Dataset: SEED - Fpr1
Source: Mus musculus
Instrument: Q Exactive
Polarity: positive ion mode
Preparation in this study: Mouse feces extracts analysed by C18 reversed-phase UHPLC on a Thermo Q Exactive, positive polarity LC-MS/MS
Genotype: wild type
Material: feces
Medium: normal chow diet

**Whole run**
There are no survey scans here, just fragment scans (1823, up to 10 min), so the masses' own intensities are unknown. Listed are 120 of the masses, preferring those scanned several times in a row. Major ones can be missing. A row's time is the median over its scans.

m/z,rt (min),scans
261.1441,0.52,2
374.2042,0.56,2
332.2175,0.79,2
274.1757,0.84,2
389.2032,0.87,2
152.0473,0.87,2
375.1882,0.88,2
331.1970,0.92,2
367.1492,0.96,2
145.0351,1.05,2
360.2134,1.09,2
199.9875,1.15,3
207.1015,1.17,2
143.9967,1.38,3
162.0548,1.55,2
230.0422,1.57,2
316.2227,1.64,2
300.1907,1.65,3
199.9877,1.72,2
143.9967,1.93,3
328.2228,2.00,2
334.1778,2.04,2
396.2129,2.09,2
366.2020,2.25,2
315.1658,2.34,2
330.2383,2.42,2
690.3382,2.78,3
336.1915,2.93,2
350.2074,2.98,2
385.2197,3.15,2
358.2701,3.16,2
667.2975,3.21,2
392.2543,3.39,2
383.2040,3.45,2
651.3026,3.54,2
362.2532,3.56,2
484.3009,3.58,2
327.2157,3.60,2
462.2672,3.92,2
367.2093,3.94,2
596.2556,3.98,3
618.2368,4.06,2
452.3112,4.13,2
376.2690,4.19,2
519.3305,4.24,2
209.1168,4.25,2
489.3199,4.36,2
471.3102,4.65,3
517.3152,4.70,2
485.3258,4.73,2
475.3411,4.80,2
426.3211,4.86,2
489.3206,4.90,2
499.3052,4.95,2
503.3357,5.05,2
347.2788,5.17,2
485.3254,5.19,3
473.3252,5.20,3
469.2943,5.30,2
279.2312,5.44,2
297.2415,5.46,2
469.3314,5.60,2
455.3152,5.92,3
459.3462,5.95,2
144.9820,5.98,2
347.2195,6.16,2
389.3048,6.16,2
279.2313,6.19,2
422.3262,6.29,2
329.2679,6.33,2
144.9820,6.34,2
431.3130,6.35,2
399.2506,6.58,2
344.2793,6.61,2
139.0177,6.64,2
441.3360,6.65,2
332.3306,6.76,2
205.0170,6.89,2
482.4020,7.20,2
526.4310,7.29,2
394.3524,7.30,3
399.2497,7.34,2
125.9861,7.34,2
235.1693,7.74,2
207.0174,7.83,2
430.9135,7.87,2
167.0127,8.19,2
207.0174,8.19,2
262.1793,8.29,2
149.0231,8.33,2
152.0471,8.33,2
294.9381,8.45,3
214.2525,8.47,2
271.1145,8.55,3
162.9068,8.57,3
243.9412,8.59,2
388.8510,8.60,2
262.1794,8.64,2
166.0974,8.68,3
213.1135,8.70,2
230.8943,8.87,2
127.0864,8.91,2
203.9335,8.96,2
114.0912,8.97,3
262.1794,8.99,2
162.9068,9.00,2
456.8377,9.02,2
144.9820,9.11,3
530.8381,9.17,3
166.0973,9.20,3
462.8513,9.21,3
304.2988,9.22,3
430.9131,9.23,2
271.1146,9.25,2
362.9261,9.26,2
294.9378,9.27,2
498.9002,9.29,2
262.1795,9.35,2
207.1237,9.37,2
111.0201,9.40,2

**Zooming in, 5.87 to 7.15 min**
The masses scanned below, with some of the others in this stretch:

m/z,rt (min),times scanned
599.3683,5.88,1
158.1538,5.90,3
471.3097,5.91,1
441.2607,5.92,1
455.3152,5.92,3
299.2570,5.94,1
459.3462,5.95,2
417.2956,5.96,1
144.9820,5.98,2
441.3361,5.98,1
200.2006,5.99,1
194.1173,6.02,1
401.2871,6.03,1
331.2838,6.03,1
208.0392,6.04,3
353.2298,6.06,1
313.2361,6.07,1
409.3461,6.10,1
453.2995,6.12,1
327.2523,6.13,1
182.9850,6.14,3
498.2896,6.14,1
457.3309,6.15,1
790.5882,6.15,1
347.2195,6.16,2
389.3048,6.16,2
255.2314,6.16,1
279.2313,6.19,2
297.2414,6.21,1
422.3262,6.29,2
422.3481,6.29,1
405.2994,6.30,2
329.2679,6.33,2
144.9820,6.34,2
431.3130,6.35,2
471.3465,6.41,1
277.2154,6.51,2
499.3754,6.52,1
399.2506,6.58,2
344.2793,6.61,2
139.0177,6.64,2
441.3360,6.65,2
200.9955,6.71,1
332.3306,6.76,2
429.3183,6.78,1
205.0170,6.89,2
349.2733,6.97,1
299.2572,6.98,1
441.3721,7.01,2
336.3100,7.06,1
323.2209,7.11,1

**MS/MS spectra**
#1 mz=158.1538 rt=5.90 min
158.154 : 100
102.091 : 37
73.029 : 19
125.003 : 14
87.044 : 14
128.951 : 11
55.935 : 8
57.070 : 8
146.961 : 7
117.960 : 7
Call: Likely formula C9H19NO ([M+H]+, ion C9H20NO+).

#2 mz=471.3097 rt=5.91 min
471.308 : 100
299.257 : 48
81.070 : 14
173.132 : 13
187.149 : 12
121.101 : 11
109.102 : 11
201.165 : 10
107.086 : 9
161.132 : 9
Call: Ranked ion formulas (unconfirmed): C29H43O5+, score 0.89. If C29H43O5+: peaks explained: 299.257 C18H35O3+, 201.165 C15H21+, 187.149 C14H19+, 173.132 C13H17+, 161.132 C12H17+, 121.101 C9H13+, 109.102 C8H13+, 107.086 C8H11+, 81.070 C6H9+.

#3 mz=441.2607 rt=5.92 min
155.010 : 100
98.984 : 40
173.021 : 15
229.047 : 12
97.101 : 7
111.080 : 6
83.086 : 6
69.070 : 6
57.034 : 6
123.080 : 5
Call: Tentatively the lipid LPG O-14:1 (C20H41O8P, [M+H]+).
Peak formulas, by exact mass:
m/z 57.034 C3H5O+
m/z 69.070 C5H9+
m/z 83.086 C6H11+
m/z 97.101 C7H13+
m/z 98.984 H4O4P+
m/z 111.080 C7H11O+
m/z 123.080 C8H11O+
m/z 155.010 C3H8O5P+
m/z 173.021 C3H10O6P+
m/z 229.047 C6H14O7P+

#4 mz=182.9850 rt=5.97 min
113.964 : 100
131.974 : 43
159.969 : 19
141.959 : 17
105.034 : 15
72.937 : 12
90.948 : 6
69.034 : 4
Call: Reads as inorganic or metal-containing ion.

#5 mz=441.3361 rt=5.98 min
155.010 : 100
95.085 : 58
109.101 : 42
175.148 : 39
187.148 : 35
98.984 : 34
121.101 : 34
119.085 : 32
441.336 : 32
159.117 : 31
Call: Ion formula C29H45O3+; adduct and structure open.
Peak formulas, by exact mass:
m/z 95.085 C7H11+
m/z 109.101 C8H13+
m/z 119.085 C9H11+
m/z 121.101 C9H13+
m/z 159.117 C12H15+
m/z 175.148 C13H19+
m/z 187.148 C14H19+
m/z 441.336 C29H45O3+ precursor

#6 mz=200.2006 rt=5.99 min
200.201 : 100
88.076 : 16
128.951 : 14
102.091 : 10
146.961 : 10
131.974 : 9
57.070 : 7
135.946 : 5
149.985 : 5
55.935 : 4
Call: Tentatively Dodecanamide, CCCCCCCCCCCC(N)=O or a related isomer (C12H25NO, [M+H]+).

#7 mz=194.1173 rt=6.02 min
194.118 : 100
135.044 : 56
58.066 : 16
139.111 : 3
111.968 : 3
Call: Tentatively (4-carboxyphenyl)methyl-trimethylazanium, C[N+](C)(C)Cc1ccc(C(=O)O)cc1 (C11H16NO2, [M]+).
Peak formulas, by exact mass:
m/z 58.066 C3H8N+
m/z 135.044 C8H7O2+ (C3H9N lost)
m/z 139.111 C9H15O+ (C2HNO lost)
m/z 194.118 C11H16NO2+ precursor
Ranked candidates for C11H16NO2 [M]+:
(4-carboxyphenyl)methyl-trimethylazanium, C[N+](C)(C)Cc1ccc(C(=O)O)cc1: 58%
(3-carboxyphenyl)methyl-trimethylazanium, C[N+](C)(C)Cc1cccc(C(=O)O)c1: 6%
none of these: 36%

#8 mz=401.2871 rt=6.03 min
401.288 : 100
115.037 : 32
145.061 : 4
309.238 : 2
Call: Best ion formula, uncertain: C20H42NaO6+. A better scan would help confirm this.
Peak formulas, by exact mass:
m/z 115.037 C3H8NaO3+
m/z 401.288 C20H42NaO6+ precursor

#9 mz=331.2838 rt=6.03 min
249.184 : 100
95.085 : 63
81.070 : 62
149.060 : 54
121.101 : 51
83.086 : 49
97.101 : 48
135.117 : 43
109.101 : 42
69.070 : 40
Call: Likely formula C19H38O4 ([M+H]+, ion C19H39O4+). Likely class: Fatty Acyls.
Peak formulas, by exact mass:
m/z 69.070 C5H9+
m/z 81.070 C6H9+
m/z 83.086 C6H11+
m/z 95.085 C7H11+
m/z 97.101 C7H13+
m/z 109.101 C8H13+
m/z 121.101 C9H13+
m/z 135.117 C10H15+
Ranked candidates for C19H38O4 [M+H]+:
methyl 10,18-dihydroxyoctadecanoate, COC(=O)CCCCCCCCC(O)CCCCCCCCO: 19%
methyl 9,18-dihydroxyoctadecanoate, COC(=O)CCCCCCCC(O)CCCCCCCCCO: 14%
methyl 9,10-dihydroxyoctadecanoate, CCCCCCCCC(O)C(O)CCCCCCCC(=O)OC: 4%
none of these: 63%

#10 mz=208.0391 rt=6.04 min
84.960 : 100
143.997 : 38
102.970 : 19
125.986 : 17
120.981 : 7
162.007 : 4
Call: Probably not a sample metabolite as such: calcium adduct ion, CaC7H10N3O2+.

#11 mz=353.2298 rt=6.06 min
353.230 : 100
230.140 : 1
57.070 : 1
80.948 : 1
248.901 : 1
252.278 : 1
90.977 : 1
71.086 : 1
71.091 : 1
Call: Ion formula C18H34NaO5+; adduct and structure open. Another ion of the same compound would help confirm this.

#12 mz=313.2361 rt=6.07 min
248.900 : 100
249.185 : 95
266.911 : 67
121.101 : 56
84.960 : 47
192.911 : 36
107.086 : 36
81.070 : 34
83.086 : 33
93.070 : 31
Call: Best ion formula, uncertain: C18H33O4+. Another ion of the same compound would help confirm this.
Peak formulas, by exact mass:
m/z 81.070 C6H9+
m/z 83.086 C6H11+
m/z 93.070 C7H9+
m/z 107.086 C8H11+
m/z 121.101 C9H13+
m/z 249.185 C16H25O2+

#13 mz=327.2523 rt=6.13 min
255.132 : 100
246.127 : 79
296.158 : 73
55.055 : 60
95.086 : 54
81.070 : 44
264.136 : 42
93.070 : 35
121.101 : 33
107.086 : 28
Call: Likely formula C19H34O4 ([M+H]+, ion C19H35O4+).
Peak formulas, by exact mass:
m/z 55.055 C4H7+
m/z 81.070 C6H9+
m/z 93.070 C7H9+
m/z 95.086 C7H11+
m/z 107.086 C8H11+
m/z 121.101 C9H13+

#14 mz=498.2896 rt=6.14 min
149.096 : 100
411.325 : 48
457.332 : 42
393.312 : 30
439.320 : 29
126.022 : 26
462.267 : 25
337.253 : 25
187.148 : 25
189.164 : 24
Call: Best ion formula, uncertain: C26H44NO6S+. Likely class: Steroids and steroid derivatives.
Peak formulas, by exact mass:
m/z 126.022 C2H8NO3S+
m/z 149.096 C10H13O+
m/z 187.148 C14H19+
m/z 189.164 C14H21+
m/z 337.253 C24H33O+
m/z 462.267 C26H40NO4S+ (2 H2O lost)

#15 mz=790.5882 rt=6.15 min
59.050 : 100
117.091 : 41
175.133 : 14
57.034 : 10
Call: [M+NH4]+ of C39H80O14, probably CC(O)COC(C)COC(C)COC(C)COC(C)COC(C)COC(C)COC(C)COC(C)COC(C)COC(C)COC(C)COC(C)CO. Likely class: Organooxygen compounds.
Peak formulas, by exact mass:
m/z 57.034 C3H5O+
m/z 59.050 C3H7O+
m/z 117.091 C6H13O2+
m/z 175.133 C9H19O3+
Ranked candidates for C39H80O14 [M+NH4]+:
CC(O)COC(C)COC(C)COC(C)COC(C)COC(C)COC(C)COC(C)COC(C)COC(C)COC(C)COC(C)COC(C)CO: 77%
none of these: 23%

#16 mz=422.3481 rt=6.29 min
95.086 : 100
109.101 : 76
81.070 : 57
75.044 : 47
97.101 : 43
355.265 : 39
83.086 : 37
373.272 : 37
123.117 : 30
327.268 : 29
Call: Likely formula C22H44O6 ([M+NH4]+, ion C22H48NO6+).
Peak formulas, by exact mass:
m/z 75.044 C3H7O2+
m/z 81.070 C6H9+
m/z 83.086 C6H11+
m/z 95.086 C7H11+
m/z 97.101 C7H13+
m/z 109.101 C8H13+
m/z 123.117 C9H15+

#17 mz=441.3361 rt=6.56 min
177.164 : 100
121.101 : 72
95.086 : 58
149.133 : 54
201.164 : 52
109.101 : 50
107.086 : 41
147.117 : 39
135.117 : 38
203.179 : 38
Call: Ion formula C29H45O3+; adduct and structure open.
Peak formulas, by exact mass:
m/z 95.086 C7H11+
m/z 107.086 C8H11+
m/z 109.101 C8H13+
m/z 121.101 C9H13+
m/z 135.117 C10H15+
m/z 147.117 C11H15+
m/z 149.133 C11H17+
m/z 177.164 C13H21+
m/z 201.164 C15H21+
m/z 203.179 C15H23+

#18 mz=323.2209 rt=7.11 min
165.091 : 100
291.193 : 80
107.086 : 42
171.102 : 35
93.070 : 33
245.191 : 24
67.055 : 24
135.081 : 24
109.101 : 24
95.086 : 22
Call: Tentatively the lipid FA 18:4;O2 methyl ester (C19H30O4, [M+H]+).
Peak formulas, by exact mass:
m/z 67.055 C5H7+
m/z 93.070 C7H9+
m/z 95.086 C7H11+
m/z 107.086 C8H11+
m/z 109.101 C8H13+
m/z 135.081 C9H11O+
m/z 165.091 C10H13O2+
m/z 171.102 C9H15O3+
m/z 245.191 C17H25O+ (C2H6O3 lost)

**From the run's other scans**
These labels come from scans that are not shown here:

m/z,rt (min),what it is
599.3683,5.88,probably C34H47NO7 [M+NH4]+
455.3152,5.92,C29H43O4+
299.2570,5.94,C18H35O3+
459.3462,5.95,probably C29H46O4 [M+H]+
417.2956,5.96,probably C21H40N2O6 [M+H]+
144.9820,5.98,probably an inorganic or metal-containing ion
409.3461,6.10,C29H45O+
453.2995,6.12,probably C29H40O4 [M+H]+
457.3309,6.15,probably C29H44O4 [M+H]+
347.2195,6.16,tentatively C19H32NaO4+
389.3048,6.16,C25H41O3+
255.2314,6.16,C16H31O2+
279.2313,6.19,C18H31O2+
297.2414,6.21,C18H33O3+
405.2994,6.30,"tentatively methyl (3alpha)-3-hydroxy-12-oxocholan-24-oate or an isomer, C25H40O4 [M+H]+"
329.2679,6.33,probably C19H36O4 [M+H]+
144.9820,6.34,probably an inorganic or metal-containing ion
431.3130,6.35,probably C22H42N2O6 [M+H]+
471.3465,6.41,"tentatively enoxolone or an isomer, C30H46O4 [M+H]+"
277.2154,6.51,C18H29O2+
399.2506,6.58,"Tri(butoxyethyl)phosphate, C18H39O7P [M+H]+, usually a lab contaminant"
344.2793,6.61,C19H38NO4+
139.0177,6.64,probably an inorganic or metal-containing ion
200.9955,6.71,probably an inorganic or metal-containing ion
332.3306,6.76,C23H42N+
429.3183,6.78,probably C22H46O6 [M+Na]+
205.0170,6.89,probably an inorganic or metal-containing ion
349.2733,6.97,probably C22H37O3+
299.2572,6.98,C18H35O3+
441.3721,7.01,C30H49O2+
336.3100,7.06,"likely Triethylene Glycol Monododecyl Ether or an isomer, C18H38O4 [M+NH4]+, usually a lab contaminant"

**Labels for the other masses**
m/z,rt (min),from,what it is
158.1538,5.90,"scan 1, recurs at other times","probably C9H19NO [M+H]+ (perhaps background, or a peak's tail)"
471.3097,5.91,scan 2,unassigned
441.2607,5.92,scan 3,"tentatively LPG O-14:1, C20H41O8P [M+H]+"
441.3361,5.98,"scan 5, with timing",probably [M+H-H2O]+ of the molecule that gives 459.3462 (C29H46O4)
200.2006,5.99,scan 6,"tentatively Dodecanamide or an isomer, C12H25NO [M+H]+, usually a lab contaminant"
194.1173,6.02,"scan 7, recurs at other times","tentatively (4-carboxyphenyl)methyl-trimethylazanium, C11H16NO2 [M]+, usually a lab contaminant (perhaps background, or a peak's tail)"
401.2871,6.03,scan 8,tentatively C20H42NaO6+
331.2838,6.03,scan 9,probably C19H38O4 [M+H]+
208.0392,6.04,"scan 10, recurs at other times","probably a calcium adduct ion (perhaps background, or a peak's tail)"
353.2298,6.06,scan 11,probably C18H34NaO5+
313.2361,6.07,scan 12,tentatively C18H33O4+
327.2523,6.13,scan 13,probably C19H34O4 [M+H]+
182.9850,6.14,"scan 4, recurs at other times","probably an inorganic or metal-containing ion (perhaps background, or a peak's tail)"
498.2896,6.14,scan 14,tentatively C26H44NO6S+
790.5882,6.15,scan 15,"likely CC(O)COC(C)COC(C)COC(C)COC(C)COC(C)COC(C)COC(C)COC(C)COC(C)COC(C)COC(C)COC(C)CO, C39H80O14 [M+NH4]+, usually a lab contaminant"
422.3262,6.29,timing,probably [M+NH4]+ of the molecule that gives 405.2994 (C25H40O4)
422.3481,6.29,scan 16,probably C22H44O6 [M+NH4]+
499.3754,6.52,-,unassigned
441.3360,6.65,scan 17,C29H45O3+
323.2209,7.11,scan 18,"tentatively FA 18:4;O2 methyl ester, C19H30O4 [M+H]+"

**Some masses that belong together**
- At 5.95 min, 2 masses probably come from one molecule, C29H46O4: 459.3462 [M+H]+ and 441.3361 [M+H-H2O]+.
- At 6.30 min, 2 masses probably come from one molecule, tentatively methyl (3alpha)-3-hydroxy-12-oxocholan-24-oate or an isomer (C25H40O4): 405.2994 [M+H]+ and 422.3262 [M+NH4]+.